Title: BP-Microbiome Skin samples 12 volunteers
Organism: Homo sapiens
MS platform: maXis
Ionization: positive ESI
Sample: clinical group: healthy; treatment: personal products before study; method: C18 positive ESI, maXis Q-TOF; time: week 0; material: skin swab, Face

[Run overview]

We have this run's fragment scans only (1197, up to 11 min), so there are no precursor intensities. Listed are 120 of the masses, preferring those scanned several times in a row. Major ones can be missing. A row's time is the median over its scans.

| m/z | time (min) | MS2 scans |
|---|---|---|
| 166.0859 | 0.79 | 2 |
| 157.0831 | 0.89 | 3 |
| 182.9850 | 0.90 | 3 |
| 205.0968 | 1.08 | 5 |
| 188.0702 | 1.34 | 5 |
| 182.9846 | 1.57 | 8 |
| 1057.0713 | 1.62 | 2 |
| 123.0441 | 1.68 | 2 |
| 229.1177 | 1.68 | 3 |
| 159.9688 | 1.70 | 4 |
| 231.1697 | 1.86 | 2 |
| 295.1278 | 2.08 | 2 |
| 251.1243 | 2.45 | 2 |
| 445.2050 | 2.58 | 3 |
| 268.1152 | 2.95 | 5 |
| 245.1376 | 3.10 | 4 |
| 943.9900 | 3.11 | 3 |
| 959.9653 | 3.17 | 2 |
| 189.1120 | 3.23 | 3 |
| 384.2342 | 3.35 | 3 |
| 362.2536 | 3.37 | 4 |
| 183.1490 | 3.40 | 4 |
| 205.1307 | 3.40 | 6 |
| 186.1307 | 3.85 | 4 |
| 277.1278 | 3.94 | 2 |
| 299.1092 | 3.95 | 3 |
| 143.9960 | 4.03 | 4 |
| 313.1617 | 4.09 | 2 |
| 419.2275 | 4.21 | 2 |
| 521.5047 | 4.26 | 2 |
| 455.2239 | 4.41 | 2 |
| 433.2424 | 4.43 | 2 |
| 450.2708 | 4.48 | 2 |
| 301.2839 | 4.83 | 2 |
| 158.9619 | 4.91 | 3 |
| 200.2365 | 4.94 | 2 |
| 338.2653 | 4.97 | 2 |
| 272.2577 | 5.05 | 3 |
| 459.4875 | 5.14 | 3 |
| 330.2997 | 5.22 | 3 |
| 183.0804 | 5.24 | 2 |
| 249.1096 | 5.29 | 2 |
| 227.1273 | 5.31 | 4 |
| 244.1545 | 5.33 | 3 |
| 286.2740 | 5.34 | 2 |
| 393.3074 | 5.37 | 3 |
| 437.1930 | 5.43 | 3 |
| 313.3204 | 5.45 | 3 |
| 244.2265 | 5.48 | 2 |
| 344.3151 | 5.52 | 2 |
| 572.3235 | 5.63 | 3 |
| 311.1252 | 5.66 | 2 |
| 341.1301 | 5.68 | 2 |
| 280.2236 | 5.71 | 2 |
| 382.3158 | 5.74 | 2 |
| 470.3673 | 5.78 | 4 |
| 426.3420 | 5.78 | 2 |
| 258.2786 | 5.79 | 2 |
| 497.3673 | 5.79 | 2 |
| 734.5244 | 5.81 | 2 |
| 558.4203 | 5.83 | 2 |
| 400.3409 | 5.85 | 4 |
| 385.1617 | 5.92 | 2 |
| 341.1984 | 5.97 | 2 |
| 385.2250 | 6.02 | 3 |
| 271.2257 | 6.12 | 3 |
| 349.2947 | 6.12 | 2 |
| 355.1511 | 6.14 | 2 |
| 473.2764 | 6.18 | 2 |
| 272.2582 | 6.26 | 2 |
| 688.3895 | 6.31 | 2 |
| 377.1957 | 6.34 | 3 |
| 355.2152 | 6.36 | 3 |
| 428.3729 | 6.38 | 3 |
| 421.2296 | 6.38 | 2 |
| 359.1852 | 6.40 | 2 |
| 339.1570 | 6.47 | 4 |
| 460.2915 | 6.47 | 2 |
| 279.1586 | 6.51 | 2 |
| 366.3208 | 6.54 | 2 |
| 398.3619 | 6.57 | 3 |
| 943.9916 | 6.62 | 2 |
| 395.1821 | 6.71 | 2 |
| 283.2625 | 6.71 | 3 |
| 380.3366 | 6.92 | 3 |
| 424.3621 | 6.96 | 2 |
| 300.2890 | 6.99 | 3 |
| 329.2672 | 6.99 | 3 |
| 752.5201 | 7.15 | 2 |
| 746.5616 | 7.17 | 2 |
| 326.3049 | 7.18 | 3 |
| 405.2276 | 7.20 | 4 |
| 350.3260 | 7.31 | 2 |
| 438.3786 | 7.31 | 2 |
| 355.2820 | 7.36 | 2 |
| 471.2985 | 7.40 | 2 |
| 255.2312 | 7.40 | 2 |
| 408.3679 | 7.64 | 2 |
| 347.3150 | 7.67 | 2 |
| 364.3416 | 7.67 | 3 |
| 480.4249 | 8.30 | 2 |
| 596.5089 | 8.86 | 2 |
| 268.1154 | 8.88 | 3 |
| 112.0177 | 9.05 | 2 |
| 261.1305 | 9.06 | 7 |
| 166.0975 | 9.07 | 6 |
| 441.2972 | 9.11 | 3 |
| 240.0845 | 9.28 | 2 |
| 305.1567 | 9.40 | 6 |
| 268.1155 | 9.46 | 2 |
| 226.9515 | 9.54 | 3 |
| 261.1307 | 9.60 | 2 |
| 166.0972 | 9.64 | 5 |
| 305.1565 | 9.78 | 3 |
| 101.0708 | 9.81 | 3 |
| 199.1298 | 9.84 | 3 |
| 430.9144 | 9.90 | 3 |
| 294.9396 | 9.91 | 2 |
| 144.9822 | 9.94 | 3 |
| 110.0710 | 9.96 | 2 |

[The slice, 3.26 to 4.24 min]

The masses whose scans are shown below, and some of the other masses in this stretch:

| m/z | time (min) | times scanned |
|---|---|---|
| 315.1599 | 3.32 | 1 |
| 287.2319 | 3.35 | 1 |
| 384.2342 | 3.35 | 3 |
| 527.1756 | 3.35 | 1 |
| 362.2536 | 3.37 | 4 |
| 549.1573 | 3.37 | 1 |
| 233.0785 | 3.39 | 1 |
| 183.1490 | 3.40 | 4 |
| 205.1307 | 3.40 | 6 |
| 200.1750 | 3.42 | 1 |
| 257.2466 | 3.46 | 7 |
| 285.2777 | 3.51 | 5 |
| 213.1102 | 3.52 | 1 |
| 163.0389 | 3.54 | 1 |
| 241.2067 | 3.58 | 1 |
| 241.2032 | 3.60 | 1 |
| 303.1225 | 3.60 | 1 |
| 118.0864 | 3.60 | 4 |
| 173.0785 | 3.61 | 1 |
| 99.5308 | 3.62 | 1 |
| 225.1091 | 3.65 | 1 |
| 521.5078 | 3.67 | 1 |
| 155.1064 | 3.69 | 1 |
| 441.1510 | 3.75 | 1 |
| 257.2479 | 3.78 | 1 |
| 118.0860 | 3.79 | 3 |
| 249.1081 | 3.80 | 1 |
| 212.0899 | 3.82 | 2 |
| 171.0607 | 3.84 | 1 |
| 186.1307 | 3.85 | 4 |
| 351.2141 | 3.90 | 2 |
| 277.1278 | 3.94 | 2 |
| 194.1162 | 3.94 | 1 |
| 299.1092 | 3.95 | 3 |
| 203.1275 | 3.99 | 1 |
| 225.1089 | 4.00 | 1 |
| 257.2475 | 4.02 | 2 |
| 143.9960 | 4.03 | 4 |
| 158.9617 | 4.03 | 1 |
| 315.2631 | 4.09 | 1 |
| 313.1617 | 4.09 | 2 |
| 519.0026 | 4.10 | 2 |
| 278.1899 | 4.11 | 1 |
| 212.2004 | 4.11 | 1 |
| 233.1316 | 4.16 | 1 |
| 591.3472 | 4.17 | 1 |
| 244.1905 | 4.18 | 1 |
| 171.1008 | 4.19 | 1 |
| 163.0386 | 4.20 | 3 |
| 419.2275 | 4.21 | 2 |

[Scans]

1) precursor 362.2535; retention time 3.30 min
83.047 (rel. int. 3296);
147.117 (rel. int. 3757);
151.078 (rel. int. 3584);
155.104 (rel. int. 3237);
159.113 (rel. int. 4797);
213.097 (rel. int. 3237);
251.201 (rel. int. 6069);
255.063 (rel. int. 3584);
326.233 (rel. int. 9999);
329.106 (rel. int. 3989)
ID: Tentative composition C18H36NO6+. This scan alone may not settle the call. Some main peaks are unassigned, so the spectrum may be mixed.

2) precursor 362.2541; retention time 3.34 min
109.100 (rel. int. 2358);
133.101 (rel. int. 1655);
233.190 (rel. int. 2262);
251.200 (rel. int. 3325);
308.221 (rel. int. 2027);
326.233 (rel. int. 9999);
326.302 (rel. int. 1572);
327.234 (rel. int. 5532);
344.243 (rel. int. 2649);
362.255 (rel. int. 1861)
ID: Tentative composition C18H36NO6+. (p = 0.58).
Fragment ions: 133.101 = C10H13+; 233.190 = C16H25O+; 251.200 = C16H27O2+; 308.221 = C18H30NO3+ (loss of 3 H2O); 326.233 = C18H32NO4+ (loss of 2 H2O); 344.243 = C18H34NO5+ (loss of H2O); 362.255 = C18H36NO6+ precursor

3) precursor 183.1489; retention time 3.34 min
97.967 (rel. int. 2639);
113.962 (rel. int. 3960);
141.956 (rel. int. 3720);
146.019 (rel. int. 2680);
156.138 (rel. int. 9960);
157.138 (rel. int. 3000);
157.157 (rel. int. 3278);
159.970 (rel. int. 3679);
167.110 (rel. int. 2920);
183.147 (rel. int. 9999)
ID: C10H19N2O+; most likely C10H18N2O as [M+H]+. No structure assigned. Some main peaks are unassigned, so the spectrum may be mixed.

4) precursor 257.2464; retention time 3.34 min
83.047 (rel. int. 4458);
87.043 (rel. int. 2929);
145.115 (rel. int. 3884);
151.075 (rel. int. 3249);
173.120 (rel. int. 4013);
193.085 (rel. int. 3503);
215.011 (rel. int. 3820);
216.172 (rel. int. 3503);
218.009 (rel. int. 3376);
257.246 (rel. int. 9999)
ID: Tentative composition C16H33O2+. This scan alone may not settle the call. Some main peaks are unassigned, so the spectrum may be mixed.

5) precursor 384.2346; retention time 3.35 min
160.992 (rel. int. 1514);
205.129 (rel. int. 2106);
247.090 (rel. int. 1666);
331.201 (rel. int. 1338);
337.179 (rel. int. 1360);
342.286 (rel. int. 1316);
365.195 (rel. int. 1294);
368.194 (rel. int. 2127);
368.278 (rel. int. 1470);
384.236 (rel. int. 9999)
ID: Tentative composition C18H35NNaO6+. Another ion of the same compound would help confirm this. Some main peaks are unassigned, so the spectrum may be mixed.

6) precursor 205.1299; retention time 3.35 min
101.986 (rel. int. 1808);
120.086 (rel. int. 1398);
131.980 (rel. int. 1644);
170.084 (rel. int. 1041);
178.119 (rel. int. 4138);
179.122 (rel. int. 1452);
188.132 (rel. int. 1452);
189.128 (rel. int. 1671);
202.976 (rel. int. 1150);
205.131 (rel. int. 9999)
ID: Elutes with scan 3, and together they fit one molecule, C10H18N2O, as [M+H]+ there and [M+Na]+ here. So this ion is probably C10H18N2NaO+.

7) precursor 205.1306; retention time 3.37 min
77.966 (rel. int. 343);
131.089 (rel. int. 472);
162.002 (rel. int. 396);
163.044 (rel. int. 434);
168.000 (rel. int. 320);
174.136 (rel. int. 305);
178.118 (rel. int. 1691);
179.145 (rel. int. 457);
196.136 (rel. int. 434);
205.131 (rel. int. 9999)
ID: Elutes with scan 3, and together they fit one molecule, C10H18N2O, as [M+H]+ there and [M+Na]+ here. That would make the ion C10H18N2NaO+.

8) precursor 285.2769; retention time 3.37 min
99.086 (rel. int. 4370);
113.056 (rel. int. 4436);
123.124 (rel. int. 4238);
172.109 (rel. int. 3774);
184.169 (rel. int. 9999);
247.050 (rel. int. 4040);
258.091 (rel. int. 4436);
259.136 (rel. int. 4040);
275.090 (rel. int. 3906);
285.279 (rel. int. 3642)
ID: Tentative composition C18H37O2+. This scan alone may not settle the call. Some main peaks are unassigned, so the spectrum may be mixed.

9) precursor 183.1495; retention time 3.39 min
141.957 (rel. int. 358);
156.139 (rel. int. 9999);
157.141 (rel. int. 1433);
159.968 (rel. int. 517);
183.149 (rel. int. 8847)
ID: C10H19N2O+; most likely C10H18N2O as [M+H]+. No structure assigned. This scan alone may not settle the call. (p = 0.91).
Fragment ions: 156.139 = C9H18NO+ (loss of HCN); 183.149 = C10H19N2O+ precursor

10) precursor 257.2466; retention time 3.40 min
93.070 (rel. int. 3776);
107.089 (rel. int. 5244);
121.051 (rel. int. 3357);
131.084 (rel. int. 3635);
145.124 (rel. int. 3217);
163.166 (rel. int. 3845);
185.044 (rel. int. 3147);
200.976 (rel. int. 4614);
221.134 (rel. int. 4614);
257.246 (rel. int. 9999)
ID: Tentative composition C16H33O2+. This scan alone may not settle the call. Some main peaks are unassigned, so the spectrum may be mixed.

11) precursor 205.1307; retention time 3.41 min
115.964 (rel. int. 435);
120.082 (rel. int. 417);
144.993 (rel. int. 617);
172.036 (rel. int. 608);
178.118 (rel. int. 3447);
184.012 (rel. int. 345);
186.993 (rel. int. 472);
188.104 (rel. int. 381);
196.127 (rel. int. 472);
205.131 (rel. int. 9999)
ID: Comes out with scan 3, and the two masses fit one molecule, C10H18N2O, as [M+H]+ there and [M+Na]+ here. So this ion is probably C10H18N2NaO+.

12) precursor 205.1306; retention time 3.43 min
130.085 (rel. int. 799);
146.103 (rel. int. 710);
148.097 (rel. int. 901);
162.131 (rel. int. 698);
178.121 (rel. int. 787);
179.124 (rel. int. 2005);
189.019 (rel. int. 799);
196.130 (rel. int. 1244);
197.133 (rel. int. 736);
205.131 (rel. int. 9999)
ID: Appears at about the same time as scan 3, and together they fit one molecule, C10H18N2O, as [M+H]+ there and [M+Na]+ here. So this ion is probably C10H18N2NaO+.

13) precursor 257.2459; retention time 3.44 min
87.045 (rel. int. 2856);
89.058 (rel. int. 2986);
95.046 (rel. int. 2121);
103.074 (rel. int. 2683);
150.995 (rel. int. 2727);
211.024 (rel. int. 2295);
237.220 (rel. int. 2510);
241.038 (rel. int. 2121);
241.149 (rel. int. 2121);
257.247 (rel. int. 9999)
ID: Tentative composition C16H33O2+. This scan alone may not settle the call. Some main peaks are unassigned, so the spectrum may be mixed.

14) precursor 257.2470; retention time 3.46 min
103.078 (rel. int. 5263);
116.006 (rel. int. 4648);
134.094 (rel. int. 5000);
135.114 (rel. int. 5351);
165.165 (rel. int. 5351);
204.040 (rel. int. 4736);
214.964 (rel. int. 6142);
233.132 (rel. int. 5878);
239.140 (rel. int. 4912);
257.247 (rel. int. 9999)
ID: Tentative composition C16H33O2+. This scan alone may not settle the call. Some main peaks are unassigned, so the spectrum may be mixed.

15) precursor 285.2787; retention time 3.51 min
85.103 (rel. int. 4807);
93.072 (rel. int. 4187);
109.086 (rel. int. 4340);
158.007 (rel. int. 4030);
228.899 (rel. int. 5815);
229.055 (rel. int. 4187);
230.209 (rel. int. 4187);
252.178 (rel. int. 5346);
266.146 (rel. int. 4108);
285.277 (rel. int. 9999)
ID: Tentative composition C18H37O2+. This scan alone may not settle the call. Some main peaks are unassigned, so the spectrum may be mixed.

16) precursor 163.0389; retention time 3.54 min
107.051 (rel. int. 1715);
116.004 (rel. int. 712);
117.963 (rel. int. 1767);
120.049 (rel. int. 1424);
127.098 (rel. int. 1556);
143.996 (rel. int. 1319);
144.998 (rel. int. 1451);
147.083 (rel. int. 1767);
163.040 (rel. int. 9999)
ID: Tentative composition C9H7O3+.

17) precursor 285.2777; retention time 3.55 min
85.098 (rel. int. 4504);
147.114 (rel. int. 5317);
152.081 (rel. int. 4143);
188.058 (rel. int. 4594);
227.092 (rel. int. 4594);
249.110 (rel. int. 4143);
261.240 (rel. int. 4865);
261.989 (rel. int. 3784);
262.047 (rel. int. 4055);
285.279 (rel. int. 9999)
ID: Tentative composition C18H37O2+. This scan alone may not settle the call. Some main peaks are unassigned, so the spectrum may be mixed.

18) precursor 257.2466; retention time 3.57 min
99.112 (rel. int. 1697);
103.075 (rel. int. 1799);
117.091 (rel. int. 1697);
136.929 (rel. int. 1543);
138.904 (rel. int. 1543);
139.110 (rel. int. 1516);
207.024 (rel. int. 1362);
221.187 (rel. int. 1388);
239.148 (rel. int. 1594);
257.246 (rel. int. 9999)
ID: Tentative composition C16H33O2+.

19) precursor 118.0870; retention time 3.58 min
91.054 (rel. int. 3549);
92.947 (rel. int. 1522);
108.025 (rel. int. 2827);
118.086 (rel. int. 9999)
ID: Tentative composition C5H12NO2+. This scan alone may not settle the call.

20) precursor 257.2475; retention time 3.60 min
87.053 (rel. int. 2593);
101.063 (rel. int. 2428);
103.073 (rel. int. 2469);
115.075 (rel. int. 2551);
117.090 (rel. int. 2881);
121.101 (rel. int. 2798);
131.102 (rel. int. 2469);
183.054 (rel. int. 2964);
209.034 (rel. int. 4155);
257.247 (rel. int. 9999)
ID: Tentative composition C16H33O2+. Some main peaks are unassigned, so the spectrum may be mixed.

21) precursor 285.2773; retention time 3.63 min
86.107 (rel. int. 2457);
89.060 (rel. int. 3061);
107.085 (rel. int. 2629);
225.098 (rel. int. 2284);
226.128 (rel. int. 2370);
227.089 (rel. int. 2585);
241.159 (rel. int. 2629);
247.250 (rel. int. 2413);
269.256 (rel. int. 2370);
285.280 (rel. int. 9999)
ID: Tentative composition C18H37O2+. This scan alone may not settle the call. Some main peaks are unassigned, so the spectrum may be mixed.

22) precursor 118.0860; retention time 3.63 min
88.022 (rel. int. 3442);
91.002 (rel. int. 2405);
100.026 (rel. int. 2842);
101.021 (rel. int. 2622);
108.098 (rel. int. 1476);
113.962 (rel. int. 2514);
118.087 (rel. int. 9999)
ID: Tentative composition C5H12NO2+. Some main peaks are unassigned, so the spectrum may be mixed.

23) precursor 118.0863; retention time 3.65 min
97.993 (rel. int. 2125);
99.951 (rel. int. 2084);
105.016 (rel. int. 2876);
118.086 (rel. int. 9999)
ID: Tentative composition C5H12NO2+.

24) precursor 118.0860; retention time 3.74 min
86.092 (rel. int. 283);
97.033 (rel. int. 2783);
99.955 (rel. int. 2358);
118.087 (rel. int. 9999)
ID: Composition C5H12NO2+; not identified further. This scan alone may not settle the call.

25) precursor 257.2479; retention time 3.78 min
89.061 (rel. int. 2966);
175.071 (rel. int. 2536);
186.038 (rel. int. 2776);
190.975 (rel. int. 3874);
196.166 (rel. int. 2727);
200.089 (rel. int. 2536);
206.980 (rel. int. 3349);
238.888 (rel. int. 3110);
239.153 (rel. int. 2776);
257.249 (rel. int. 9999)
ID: Tentative composition C16H33O2+. This scan alone may not settle the call. Some main peaks are unassigned, so the spectrum may be mixed.

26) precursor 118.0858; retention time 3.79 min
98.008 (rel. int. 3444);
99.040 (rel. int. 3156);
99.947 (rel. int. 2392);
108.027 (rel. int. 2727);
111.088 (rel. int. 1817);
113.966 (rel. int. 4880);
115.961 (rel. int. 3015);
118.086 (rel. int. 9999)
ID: Tentative composition C5H12NO2+. Some main peaks are unassigned, so the spectrum may be mixed.

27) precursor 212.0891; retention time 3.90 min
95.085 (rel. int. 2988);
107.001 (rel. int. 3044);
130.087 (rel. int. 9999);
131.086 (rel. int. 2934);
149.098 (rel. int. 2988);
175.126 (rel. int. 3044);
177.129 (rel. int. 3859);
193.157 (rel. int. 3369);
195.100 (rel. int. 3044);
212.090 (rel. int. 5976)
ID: Fragments with one fitting formula: 130.087 C6H12NO2+.

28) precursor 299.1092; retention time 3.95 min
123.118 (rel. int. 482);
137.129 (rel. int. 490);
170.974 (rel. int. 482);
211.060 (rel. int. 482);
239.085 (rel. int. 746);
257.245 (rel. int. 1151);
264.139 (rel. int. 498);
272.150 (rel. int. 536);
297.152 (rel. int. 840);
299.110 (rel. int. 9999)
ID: Composition C12H20NaO7+; not identified further. Another ion of the same compound would help confirm this.

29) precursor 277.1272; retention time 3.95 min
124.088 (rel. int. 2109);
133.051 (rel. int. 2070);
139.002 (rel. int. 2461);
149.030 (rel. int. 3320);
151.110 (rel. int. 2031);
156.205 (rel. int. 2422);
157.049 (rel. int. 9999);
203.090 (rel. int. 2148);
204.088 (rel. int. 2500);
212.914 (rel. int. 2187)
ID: Best structure, with high confidence: Triethyl citrate, CCOC(=O)CC(O)(CC(=O)OCC)C(=O)OCC (C12H20O7, [M+H]+). Some main peaks are unassigned, so the spectrum may be mixed.

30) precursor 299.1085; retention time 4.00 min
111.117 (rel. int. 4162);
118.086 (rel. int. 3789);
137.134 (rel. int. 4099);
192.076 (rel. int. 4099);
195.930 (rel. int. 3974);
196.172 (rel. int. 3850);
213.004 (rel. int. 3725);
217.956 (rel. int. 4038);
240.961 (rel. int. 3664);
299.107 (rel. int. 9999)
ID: Appears at about the same time as scan 29, and the two masses fit one molecule, C12H20O7, as [M+H]+ there and [M+Na]+ here. So this ion is probably C12H20NaO7+.

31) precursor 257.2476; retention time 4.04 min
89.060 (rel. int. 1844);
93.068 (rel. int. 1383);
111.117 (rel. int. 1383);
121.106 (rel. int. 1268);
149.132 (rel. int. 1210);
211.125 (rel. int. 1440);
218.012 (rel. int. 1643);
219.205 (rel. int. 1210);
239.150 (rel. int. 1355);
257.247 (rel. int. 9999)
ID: Tentative composition C16H33O2+.

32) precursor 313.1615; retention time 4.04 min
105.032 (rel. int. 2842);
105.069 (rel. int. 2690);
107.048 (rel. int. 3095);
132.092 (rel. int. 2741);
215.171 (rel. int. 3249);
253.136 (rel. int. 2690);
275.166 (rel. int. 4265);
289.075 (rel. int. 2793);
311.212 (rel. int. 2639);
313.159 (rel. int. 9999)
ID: Tentative composition C14H26NaO6+. Another ion of the same compound would help confirm this.

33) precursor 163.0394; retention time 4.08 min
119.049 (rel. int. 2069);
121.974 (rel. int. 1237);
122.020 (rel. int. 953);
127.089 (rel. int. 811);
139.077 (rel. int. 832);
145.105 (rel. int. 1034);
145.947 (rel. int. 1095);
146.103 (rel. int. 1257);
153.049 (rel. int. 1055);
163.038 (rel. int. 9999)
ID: Tentative composition C9H7O3+.

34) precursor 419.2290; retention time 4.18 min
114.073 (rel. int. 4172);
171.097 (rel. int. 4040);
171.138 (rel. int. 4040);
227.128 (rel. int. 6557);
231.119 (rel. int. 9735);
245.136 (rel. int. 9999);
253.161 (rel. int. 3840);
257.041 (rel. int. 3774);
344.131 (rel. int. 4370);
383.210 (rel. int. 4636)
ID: Tentative composition C20H35O9+. This scan alone may not settle the call. Some main peaks are unassigned, so the spectrum may be mixed.

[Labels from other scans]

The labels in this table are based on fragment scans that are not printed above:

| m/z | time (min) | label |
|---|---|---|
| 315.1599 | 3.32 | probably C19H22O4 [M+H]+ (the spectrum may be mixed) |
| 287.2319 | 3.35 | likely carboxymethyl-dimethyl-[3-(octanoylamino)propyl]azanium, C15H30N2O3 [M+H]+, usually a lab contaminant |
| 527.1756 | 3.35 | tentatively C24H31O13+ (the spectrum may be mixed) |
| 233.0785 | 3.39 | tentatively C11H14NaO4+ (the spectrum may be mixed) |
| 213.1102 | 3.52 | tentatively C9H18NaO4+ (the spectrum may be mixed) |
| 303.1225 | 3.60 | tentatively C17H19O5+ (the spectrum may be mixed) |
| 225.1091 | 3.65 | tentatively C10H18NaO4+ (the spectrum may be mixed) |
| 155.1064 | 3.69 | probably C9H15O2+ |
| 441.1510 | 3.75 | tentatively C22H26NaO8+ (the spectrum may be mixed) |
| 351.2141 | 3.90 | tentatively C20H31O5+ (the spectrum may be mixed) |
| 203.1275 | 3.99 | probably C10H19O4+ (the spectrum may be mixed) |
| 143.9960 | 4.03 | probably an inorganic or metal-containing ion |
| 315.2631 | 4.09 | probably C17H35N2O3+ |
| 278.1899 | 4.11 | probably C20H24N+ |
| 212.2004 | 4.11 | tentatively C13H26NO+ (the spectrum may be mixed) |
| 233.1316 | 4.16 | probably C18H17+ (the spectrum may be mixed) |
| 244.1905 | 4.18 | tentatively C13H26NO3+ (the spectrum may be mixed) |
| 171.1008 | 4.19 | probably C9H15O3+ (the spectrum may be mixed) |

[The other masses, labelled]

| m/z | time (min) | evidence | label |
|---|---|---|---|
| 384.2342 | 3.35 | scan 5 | tentatively C18H35NNaO6+ (the spectrum may be mixed) |
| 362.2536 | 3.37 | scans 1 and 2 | tentatively C18H36NO6+ (the spectrum may be mixed) |
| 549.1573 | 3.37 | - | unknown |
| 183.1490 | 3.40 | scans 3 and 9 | probably C10H18N2O [M+H]+ (the spectrum may be mixed) |
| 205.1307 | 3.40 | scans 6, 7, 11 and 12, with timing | probably [M+Na]+ of the molecule that gives 183.1490 (C10H18N2O) |
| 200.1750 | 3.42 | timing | probably [M+NH4]+ of the molecule that gives 183.1490 (C10H18N2O) |
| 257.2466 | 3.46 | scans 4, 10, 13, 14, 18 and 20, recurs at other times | tentatively C16H33O2+ (the spectrum may be mixed) (perhaps background, or a peak's tail) |
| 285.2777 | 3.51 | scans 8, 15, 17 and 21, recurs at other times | tentatively C18H37O2+ (the spectrum may be mixed) (perhaps background, or a peak's tail) |
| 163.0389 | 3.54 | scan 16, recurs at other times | tentatively C9H7O3+ (perhaps background, or a peak's tail) |
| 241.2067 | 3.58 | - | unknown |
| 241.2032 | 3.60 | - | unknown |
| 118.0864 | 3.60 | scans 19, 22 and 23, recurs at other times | tentatively C5H12NO2+ (perhaps background, or a peak's tail) |
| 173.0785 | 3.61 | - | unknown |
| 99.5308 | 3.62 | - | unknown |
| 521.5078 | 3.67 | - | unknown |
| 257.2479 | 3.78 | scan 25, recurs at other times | tentatively C16H33O2+ (the spectrum may be mixed) (perhaps background, or a peak's tail) |
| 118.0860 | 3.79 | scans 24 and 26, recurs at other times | probably C5H12NO2+ (perhaps background, or a peak's tail) |
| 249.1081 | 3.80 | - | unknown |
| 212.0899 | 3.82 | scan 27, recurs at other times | unknown (perhaps background, or a peak's tail) |
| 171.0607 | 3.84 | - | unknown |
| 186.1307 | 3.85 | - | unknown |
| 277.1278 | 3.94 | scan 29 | likely Triethyl citrate, C12H20O7 [M+H]+ (the spectrum may be mixed), usually a lab contaminant |
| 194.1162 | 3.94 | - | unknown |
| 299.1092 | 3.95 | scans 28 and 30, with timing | probably [M+Na]+ of the molecule that gives 277.1278 (likely Triethyl citrate), usually a lab contaminant |
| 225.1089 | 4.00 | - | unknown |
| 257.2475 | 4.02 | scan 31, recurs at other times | tentatively C16H33O2+ (perhaps background, or a peak's tail) |
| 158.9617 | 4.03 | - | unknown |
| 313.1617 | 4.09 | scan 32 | tentatively C14H26NaO6+ |
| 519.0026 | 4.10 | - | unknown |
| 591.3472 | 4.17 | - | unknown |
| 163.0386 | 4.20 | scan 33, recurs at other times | tentatively C9H7O3+ (perhaps background, or a peak's tail) |
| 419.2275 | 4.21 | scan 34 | tentatively C20H35O9+ (the spectrum may be mixed) |

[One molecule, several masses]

- At 3.40 min, 3 masses probably come from one molecule, C10H18N2O: 183.1490 [M+H]+, 205.1307 [M+Na]+ and 200.1750 [M+NH4]+.
- At 3.94 min, 2 masses probably come from one molecule, likely Triethyl citrate (C12H20O7), usually a lab contaminant: 277.1278 [M+H]+ and 299.1092 [M+Na]+.